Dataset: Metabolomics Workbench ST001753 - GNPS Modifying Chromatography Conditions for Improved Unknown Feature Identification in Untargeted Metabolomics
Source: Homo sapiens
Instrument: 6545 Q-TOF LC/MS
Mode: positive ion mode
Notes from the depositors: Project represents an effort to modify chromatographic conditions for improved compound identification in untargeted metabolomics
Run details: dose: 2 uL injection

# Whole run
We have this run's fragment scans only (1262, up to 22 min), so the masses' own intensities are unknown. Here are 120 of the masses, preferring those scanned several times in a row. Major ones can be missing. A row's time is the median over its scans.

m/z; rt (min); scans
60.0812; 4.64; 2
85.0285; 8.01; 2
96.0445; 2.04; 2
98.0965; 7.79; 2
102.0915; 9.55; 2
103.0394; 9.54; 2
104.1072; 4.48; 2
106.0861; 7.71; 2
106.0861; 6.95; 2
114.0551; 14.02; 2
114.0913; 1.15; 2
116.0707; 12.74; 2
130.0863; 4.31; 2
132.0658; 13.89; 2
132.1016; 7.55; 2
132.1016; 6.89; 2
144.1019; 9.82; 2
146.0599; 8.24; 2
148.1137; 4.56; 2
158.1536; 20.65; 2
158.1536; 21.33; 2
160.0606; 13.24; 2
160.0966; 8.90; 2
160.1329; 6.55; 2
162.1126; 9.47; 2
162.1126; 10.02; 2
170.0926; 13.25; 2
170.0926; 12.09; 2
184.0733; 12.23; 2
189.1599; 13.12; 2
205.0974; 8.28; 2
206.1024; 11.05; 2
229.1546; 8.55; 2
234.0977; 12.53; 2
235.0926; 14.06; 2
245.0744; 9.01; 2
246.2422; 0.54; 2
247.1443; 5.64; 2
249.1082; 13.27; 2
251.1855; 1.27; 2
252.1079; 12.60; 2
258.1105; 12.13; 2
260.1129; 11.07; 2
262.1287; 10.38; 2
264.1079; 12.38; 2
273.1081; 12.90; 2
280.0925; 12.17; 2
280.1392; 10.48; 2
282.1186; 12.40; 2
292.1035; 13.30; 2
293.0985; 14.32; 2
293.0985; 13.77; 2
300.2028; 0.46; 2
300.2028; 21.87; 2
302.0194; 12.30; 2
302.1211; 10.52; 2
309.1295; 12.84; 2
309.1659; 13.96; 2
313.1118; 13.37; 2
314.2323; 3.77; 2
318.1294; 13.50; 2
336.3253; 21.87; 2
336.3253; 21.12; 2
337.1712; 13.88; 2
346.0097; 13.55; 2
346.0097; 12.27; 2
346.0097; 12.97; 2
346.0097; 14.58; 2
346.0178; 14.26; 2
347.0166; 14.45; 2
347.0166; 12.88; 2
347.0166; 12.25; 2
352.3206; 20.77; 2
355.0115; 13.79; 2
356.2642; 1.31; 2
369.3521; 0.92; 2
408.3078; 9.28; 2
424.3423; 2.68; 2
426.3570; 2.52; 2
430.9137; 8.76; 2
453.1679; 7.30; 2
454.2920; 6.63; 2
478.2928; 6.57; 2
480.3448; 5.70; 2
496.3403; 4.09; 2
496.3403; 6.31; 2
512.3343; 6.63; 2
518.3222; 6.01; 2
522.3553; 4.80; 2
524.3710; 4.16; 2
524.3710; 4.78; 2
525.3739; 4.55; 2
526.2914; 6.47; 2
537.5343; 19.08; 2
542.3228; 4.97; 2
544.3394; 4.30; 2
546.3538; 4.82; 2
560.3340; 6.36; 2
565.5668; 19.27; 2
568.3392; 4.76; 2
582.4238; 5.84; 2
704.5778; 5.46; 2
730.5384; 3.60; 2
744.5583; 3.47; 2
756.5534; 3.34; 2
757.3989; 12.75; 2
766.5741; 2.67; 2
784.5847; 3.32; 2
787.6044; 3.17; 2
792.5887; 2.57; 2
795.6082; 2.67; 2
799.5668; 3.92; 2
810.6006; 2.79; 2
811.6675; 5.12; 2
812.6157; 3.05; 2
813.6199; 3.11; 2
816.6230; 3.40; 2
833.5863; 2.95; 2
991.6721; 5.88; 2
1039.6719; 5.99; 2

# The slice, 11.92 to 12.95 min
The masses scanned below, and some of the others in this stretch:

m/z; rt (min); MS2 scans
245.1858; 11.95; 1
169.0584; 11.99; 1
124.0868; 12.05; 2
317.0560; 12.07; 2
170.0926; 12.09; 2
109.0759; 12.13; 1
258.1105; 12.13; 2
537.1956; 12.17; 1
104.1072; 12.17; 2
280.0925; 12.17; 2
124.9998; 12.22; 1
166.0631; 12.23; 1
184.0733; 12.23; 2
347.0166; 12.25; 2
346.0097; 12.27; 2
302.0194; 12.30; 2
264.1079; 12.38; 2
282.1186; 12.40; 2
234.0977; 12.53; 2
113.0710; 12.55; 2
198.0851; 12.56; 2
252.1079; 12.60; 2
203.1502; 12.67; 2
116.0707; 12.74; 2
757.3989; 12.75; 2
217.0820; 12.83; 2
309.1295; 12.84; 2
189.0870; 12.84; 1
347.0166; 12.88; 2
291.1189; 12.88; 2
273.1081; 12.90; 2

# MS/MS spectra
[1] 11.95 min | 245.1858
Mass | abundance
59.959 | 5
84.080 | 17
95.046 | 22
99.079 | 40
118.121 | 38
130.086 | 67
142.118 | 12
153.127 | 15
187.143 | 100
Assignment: C12H25N2O3+; most likely C12H24N2O3 as [M+H]+. No structure assigned.
Fragment ions: m/z 187.143 C9H19N2O2+ (C3H6O lost); m/z 153.127 C10H17O+ (C2H8N2O2 lost); m/z 130.086 C6H12NO2+; m/z 84.080 C5H10N+
Chance of each structure for C12H24N2O3 [M+H]+: 2-amino-6-(hexanoylamino)hexanoic acid, CCCCCC(=O)NCCCCC(N)C(=O)O, p=22%; 6-amino-2-(hexanoylamino)hexanoic acid, CCCCCC(=O)NC(CCCCN)C(=O)O, p=9%; 6-amino-2-(4-methylpentanoylamino)hexanoic acid, CC(C)CCC(=O)NC(CCCCN)C(=O)O (in silico), p=3%; 2-amino-6-(4-methylpentanoylamino)hexanoic acid, CC(C)CCC(=O)NCCCCC(N)C(=O)O (in silico), p=3%; something else, p=63%

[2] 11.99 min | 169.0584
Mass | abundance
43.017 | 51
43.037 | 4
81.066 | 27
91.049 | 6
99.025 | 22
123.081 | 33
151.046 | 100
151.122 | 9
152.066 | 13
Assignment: Best ion formula, uncertain: C5H10N2NaO3+. Another ion of the same compound would help confirm this.

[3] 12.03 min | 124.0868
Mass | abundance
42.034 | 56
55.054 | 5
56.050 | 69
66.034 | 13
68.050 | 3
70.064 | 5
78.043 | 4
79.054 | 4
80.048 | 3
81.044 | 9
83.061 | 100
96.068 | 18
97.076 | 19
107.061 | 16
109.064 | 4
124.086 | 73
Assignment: Level 3: related to the [M+H]+ ion of 2,3,5-Trimethylpyrazine, Cc1cnc(C)c(C)n1, with +N -CH (+0.9952 Da). Formula C6H9N3, [M+H]+. The link is tentative.
Fragment ions: m/z 124.086 C6H10N3+ precursor; m/z 107.061 C6H7N2+ (NH3 lost); m/z 97.076 C5H9N2+ (HCN lost); m/z 83.061 C4H7N2+ (C2H3N lost); m/z 81.044 C4H5N2+ (C2H5N lost); m/z 66.034 C4H4N+ (C2H6N2 lost); m/z 56.050 C3H6N+ (C3H4N2 lost); m/z 55.054 C4H7+ (C2H3N3 lost); m/z 42.034 C2H4N+ (C4H6N2 lost)

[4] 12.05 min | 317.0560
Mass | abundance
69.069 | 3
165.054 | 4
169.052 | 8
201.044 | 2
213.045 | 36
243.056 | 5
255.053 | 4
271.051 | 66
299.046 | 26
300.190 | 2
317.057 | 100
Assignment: Losses from the precursor: H2O to 299.046, CH2O2 to 271.051. Formula: undetermined. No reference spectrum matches.

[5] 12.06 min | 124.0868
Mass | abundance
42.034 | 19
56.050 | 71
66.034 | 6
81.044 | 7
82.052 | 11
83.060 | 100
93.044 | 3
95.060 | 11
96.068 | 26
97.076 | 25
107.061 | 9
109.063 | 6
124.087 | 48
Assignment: The ion is C6H10N3+. May be an in-source fragment.
Fragment ions: m/z 124.087 C6H10N3+ precursor; m/z 107.061 C6H7N2+ (NH3 lost); m/z 97.076 C5H9N2+ (HCN lost); m/z 95.060 C5H7N2+ (CH3N lost); m/z 83.060 C4H7N2+ (C2H3N lost); m/z 81.044 C4H5N2+ (C2H5N lost); m/z 66.034 C4H4N+ (C2H6N2 lost); m/z 56.050 C3H6N+ (C3H4N2 lost); m/z 42.034 C2H4N+ (C4H6N2 lost)

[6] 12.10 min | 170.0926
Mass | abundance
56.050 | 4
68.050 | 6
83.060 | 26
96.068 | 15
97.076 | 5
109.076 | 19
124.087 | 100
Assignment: Likely 1-Methyl-L-histidine, Cn1cnc(CC(N)C(=O)O)c1 (C7H11N3O2, [M+H]+). Likely class: Carboxylic acids and derivatives.
Fragment ions: m/z 124.087 C6H10N3+ (CH2O2 lost); m/z 109.076 C6H9N2+ (CH3NO2 lost); m/z 97.076 C5H9N2+ (C2H3NO2 lost); m/z 83.060 C4H7N2+ (C3H5NO2 lost); m/z 68.050 C4H6N+; m/z 56.050 C3H6N+
Chance of each structure for C7H11N3O2 [M+H]+: 1-Methyl-L-histidine, Cn1cnc(CC(N)C(=O)O)c1, p=88%; something else, p=12%

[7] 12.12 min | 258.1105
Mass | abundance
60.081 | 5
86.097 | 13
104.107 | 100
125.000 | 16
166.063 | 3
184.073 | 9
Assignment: Neutral formula C8H20NO6P ([M+H]+); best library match Glycero-3-phosphocholine, SMILES C[N+](C)(C)CCOP(=O)([O-])OCC(O)CO.
Fragment ions: m/z 184.073 C5H15NO4P+ (C3H6O2 lost); m/z 166.063 C5H13NO3P+ (C3H8O3 lost); m/z 125.000 C2H6O4P+; m/z 104.107 C5H14NO+; m/z 86.097 C5H12N+; m/z 60.081 C3H10N+

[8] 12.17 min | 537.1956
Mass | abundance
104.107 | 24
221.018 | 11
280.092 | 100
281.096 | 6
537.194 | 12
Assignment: Comes out with scan 7, and the two masses fit one molecule, C8H20NO6P, as [M+H]+ there and [2M+Na]+ here. That would make the ion C16H40N2NaO12P2+.
Fragment ions: m/z 537.194 C16H40N2NaO12P2+ precursor; m/z 280.092 C8H20NNaO6P+; m/z 104.107 C5H14NO+

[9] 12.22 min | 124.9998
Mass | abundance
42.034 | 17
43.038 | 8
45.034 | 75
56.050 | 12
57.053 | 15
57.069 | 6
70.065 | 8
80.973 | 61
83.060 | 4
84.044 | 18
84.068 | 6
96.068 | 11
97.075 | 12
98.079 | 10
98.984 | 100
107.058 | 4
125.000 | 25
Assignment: The ion is C2H6O4P+. May be an in-source fragment.
Fragment ions: m/z 125.000 C2H6O4P+ precursor; m/z 98.984 H4O4P+ (C2H2 lost); m/z 80.973 H2O3P+ (C2H4O lost); m/z 45.034 C2H5O+ (HPO3 lost)

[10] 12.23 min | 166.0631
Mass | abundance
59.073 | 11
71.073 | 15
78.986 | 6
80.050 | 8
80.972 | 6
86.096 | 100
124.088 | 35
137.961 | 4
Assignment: The ion is C5H13NO3P+. Another ion of the same compound would help confirm this.
Fragment ions: m/z 86.096 C5H12N+ (HPO3 lost); m/z 80.050 C5H6N+

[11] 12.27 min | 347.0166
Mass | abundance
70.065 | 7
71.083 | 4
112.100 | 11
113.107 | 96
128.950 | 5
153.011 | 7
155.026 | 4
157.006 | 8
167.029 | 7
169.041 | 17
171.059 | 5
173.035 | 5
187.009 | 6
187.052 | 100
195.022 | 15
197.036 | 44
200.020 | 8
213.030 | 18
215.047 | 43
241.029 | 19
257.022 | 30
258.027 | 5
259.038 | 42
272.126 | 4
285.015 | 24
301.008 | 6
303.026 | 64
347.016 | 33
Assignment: Losses from the precursor: CO2 to 303.026. Fragments with one fitting formula: 113.107 C6H13N2+, 70.065 C4H8N+. Formula: undetermined. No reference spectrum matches.

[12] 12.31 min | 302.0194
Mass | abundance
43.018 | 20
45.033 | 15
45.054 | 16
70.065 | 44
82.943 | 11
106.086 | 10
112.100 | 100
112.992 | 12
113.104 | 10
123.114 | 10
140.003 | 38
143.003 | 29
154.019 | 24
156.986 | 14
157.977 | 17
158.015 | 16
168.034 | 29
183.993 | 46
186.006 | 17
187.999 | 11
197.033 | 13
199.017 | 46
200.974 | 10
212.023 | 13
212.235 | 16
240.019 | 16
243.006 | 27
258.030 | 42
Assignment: Losses from the precursor: CO2 to 258.030. Fragments with one fitting formula: 70.065 C4H8N+, 45.033 C2H5O+, 43.018 C2H3O+. Formula: undetermined. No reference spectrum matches.

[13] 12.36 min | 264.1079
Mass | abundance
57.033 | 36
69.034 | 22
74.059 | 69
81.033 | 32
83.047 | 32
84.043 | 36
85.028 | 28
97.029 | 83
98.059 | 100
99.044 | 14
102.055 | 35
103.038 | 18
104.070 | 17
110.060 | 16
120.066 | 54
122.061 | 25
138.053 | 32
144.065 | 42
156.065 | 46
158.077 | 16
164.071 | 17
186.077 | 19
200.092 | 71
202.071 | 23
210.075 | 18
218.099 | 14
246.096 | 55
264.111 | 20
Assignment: The ion is C10H18NO7+.
Fragment ions: m/z 246.096 C10H16NO6+ (H2O lost); m/z 210.075 C10H12NO4+ (3 H2O lost); m/z 202.071 C8H12NO5+ (C2H6O2 lost); m/z 200.092 C9H14NO4+ (CH2O2 + H2O lost); m/z 186.077 C8H12NO4+ (C2H6O3 lost); m/z 164.071 C9H10NO2+; m/z 156.065 C7H10NO3+; m/z 144.065 C6H10NO3+; m/z 120.066 C4H10NO3+; m/z 110.060 C6H8NO+; m/z 104.070 C4H10NO2+; m/z 102.055 C4H8NO2+; m/z 99.044 C5H7O2+; m/z 98.059 C5H8NO+; m/z 97.029 C5H5O2+; m/z 85.028 C4H5O2+; m/z 81.033 C5H5O+; m/z 74.059 C3H8NO+; m/z 69.034 C4H5O+; m/z 57.033 C3H5O+

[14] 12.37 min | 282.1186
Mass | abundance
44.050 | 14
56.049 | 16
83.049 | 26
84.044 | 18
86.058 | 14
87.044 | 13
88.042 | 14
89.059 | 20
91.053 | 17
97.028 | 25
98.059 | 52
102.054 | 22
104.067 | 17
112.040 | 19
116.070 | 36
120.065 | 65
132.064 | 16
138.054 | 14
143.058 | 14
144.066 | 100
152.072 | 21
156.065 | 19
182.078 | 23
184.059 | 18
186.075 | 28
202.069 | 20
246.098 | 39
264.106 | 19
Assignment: C10H20NO8+; most likely C10H19NO8 as [M+H]+. No structure assigned.
Fragment ions: m/z 246.098 C10H16NO6+ (2 H2O lost); m/z 156.065 C7H10NO3+; m/z 144.066 C6H10NO3+; m/z 138.054 C7H8NO2+; m/z 120.065 C4H10NO3+; m/z 116.070 C5H10NO2+; m/z 112.040 C5H6NO2+; m/z 102.054 C4H8NO2+; m/z 97.028 C5H5O2+; m/z 91.053 C7H7+; m/z 89.059 C4H9O2+; m/z 87.044 C4H7O2+; m/z 84.044 C4H6NO+; m/z 83.049 C5H7O+; m/z 56.049 C3H6N+; m/z 44.050 C2H6N+
Chance of each structure for C10H19NO8 [M+H]+: CC(O)C(NCC1(O)OCC(O)C(O)C1O)C(=O)O, p=9%; CC(O)C(NCC(=O)C(O)C(O)C(O)CO)C(=O)O, p=6%; CC(O)C(NC(C=O)C(O)C(O)C(O)CO)C(=O)O (in silico), p=6%; N-(1-Deoxy-1-fructosyl)threonine, CC(O)C(NCC1(O)OC(CO)C(O)C1O)C(=O)O, p=4%; something else, p=75%

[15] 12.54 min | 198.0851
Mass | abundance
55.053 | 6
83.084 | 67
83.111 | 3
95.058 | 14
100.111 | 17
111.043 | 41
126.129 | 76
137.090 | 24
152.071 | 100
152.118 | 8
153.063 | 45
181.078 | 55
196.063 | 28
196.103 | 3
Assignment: The ion is C6H13N3NaO3+. Another ion of the same compound would help confirm this. Some main peaks are unassigned, so the spectrum may be mixed.

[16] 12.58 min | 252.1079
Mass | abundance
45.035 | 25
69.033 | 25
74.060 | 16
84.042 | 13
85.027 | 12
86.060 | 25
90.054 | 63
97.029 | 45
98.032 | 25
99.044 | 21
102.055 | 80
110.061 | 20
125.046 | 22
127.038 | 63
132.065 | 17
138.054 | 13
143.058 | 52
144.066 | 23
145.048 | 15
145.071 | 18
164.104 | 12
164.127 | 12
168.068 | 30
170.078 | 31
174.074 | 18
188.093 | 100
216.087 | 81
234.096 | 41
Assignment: C9H18NO7+; most likely C9H17NO7 as [M+H]+. No structure assigned.
Fragment ions: m/z 234.096 C9H16NO6+ (H2O lost); m/z 216.087 C9H14NO5+ (2 H2O lost); m/z 164.127 C7H18NO3+ (C2O4 lost); m/z 144.066 C6H10NO3+; m/z 138.054 C7H8NO2+; m/z 132.065 C5H10NO3+; m/z 127.038 C6H7O3+; m/z 125.046 C6H7NO2+•; m/z 110.061 C6H8NO+; m/z 102.055 C4H8NO2+; m/z 99.044 C5H7O2+; m/z 97.029 C5H5O2+; m/z 90.054 C3H8NO2+; m/z 86.060 C4H8NO+; m/z 74.060 C3H8NO+; m/z 69.033 C4H5O+
Chance of each structure for C9H17NO7 [M+H]+: N-(1-Deoxy-1-fructosyl)alanine, CC(NCC1(O)OC(CO)C(O)C1O)C(=O)O, p=17%; N-(1-deoxy-fructopyranos-1-yl)-alanine betaine, CC(NCC1(O)OCC(O)C(O)C1O)C(=O)O, p=11%; CC(NCC(=O)C(O)C(O)C(O)CO)C(=O)O, p=6%; CC(NC(C=O)C(O)C(O)C(O)CO)C(=O)O, p=4%; CC(NC1(CO)OCC(O)C(O)C1O)C(=O)O, p=4%; something else, p=58%

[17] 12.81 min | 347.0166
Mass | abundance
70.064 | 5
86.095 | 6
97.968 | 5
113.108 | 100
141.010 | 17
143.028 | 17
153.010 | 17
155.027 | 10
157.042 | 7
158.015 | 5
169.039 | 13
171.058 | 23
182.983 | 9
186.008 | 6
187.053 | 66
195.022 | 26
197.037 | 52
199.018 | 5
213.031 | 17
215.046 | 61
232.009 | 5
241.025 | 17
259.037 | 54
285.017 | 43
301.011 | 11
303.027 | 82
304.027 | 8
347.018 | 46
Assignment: Losses from the precursor: CO2 to 303.027, CH2O2 to 301.011. Fragments with one fitting formula: 113.108 C6H13N2+, 70.064 C4H8N+. Formula candidates: C9H14N2NaO7P2+ 0.10. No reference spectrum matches.

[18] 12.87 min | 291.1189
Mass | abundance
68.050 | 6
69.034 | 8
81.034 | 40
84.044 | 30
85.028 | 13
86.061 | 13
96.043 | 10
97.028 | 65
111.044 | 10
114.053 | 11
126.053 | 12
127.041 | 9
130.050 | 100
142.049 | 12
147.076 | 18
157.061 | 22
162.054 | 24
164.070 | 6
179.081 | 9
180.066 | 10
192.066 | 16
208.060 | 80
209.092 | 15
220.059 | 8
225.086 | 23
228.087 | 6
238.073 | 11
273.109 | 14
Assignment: C11H19N2O7+; most likely C11H18N2O7 as [M+H]+. No structure assigned.
Fragment ions: m/z 273.109 C11H17N2O6+ (H2O lost); m/z 228.087 C10H14NO5+ (CH5NO2 lost); m/z 225.086 C10H13N2O4+; m/z 220.059 C11H10NO4+; m/z 209.092 C10H13N2O3+; m/z 208.060 C10H10NO4+; m/z 192.066 C10H10NO3+; m/z 180.066 C9H10NO3+; m/z 179.081 C9H11N2O2+; m/z 164.070 C9H10NO2+; m/z 157.061 C6H9N2O3+; m/z 147.076 C5H11N2O3+; m/z 142.049 C6H8NO3+; m/z 130.050 C5H8NO3+; m/z 111.044 C6H7O2+; m/z 97.028 C5H5O2+; m/z 86.061 C4H8NO+; m/z 85.028 C4H5O2+; m/z 84.044 C4H6NO+; m/z 81.034 C5H5O+; m/z 69.034 C4H5O+; m/z 68.050 C4H6N+
Chance of each structure: Chrysopine, NC(=O)CCC1NCC2(OCC(O)C(O)C2O)OC1=O as [M+H]+, p=25%; NC(=O)CCC(NCC(=O)C(O)C(O)C(O)CO)C(=O)O as [M+H-H2O]+, p=21%; something else, p=54%

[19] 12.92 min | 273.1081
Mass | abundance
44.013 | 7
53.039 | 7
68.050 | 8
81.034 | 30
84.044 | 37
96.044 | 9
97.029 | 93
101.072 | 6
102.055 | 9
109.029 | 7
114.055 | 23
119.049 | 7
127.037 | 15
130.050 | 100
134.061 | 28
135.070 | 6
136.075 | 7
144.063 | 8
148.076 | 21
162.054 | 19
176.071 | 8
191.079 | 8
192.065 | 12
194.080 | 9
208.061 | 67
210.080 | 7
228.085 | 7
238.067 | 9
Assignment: Elutes with scan 18, and the two masses fit one molecule, C11H18N2O7, as [M+H]+ there and [M+H-H2O]+ here. So this ion is probably C11H17N2O6+.
Fragment ions: m/z 228.085 C10H14NO5+ (CH3NO lost); m/z 208.061 C10H10NO4+; m/z 192.065 C10H10NO3+; m/z 176.071 C10H10NO2+; m/z 162.054 C9H8NO2+; m/z 148.076 C9H10NO+; m/z 136.075 C8H10NO+; m/z 130.050 C5H8NO3+; m/z 119.049 C8H7O+; m/z 114.055 C5H8NO2+; m/z 109.029 C6H5O2+; m/z 102.055 C4H8NO2+; m/z 101.072 C4H9N2O+; m/z 97.029 C5H5O2+; m/z 96.044 C5H6NO+; m/z 84.044 C4H6NO+; m/z 81.034 C5H5O+; m/z 68.050 C4H6N+; m/z 53.039 C4H5+; m/z 44.013 CH2NO+

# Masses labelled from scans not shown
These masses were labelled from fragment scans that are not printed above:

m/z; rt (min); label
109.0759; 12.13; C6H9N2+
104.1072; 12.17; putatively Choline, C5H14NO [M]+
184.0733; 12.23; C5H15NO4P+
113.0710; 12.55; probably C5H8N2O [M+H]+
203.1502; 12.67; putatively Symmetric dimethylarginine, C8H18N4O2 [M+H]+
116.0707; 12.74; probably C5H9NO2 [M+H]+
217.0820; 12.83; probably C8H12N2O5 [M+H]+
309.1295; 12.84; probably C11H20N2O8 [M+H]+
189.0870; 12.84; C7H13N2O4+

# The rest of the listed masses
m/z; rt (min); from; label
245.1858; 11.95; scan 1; probably C12H24N2O3 [M+H]+
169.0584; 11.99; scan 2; tentatively C5H10N2NaO3+
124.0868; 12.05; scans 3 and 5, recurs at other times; probably C6H9N3 [M+H]+ (perhaps background, or a peak's tail)
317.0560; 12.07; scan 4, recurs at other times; unassigned (perhaps background, or a peak's tail)
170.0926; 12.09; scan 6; likely 1-Methyl-L-histidine, C7H11N3O2 [M+H]+
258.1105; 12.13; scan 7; putatively Glycero-3-phosphocholine, C8H20NO6P [M+H]+
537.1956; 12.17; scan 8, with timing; probably [2M+Na]+ of the molecule that gives 258.1105 (putatively Glycero-3-phosphocholine)
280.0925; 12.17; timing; probably [M+Na]+ of the molecule that gives 258.1105 (putatively Glycero-3-phosphocholine)
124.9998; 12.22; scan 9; probably C2H6O4P+
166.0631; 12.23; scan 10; probably C5H13NO3P+
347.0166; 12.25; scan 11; unassigned
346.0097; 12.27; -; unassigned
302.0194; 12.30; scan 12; unassigned
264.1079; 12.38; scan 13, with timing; probably [M+H-H2O]+ of the molecule that gives 282.1186 (C10H19NO8)
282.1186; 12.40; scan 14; probably C10H19NO8 [M+H]+
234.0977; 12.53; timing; probably [M+H-H2O]+ of the molecule that gives 252.1079 (C9H17NO7)
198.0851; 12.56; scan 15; probably C6H13N3NaO3+ (the spectrum may be mixed)
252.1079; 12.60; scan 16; probably C9H17NO7 [M+H]+
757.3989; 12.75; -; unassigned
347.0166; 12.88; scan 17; unassigned
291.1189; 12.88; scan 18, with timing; probably [M+H-H2O]+ of the molecule that gives 309.1295 (C11H20N2O8)
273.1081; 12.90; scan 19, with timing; probably [M+H-2H2O]+ of the molecule that gives 309.1295 (C11H20N2O8)

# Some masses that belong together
- At 12.13 min, 3 masses probably come from one molecule, putatively Glycero-3-phosphocholine (C8H20NO6P): 258.1105 [M+H]+, 280.0925 [M+Na]+ and 537.1956 [2M+Na]+.
- At 12.40 min, 2 masses probably come from one molecule, C10H19NO8: 282.1186 [M+H]+ and 264.1079 [M+H-H2O]+.
- At 12.60 min, 2 masses probably come from one molecule, C9H17NO7: 252.1079 [M+H]+ and 234.0977 [M+H-H2O]+.
- At 12.84 min, 3 masses probably come from one molecule, C11H20N2O8: 309.1295 [M+H]+, 291.1189 [M+H-H2O]+ and 273.1081 [M+H-2H2O]+.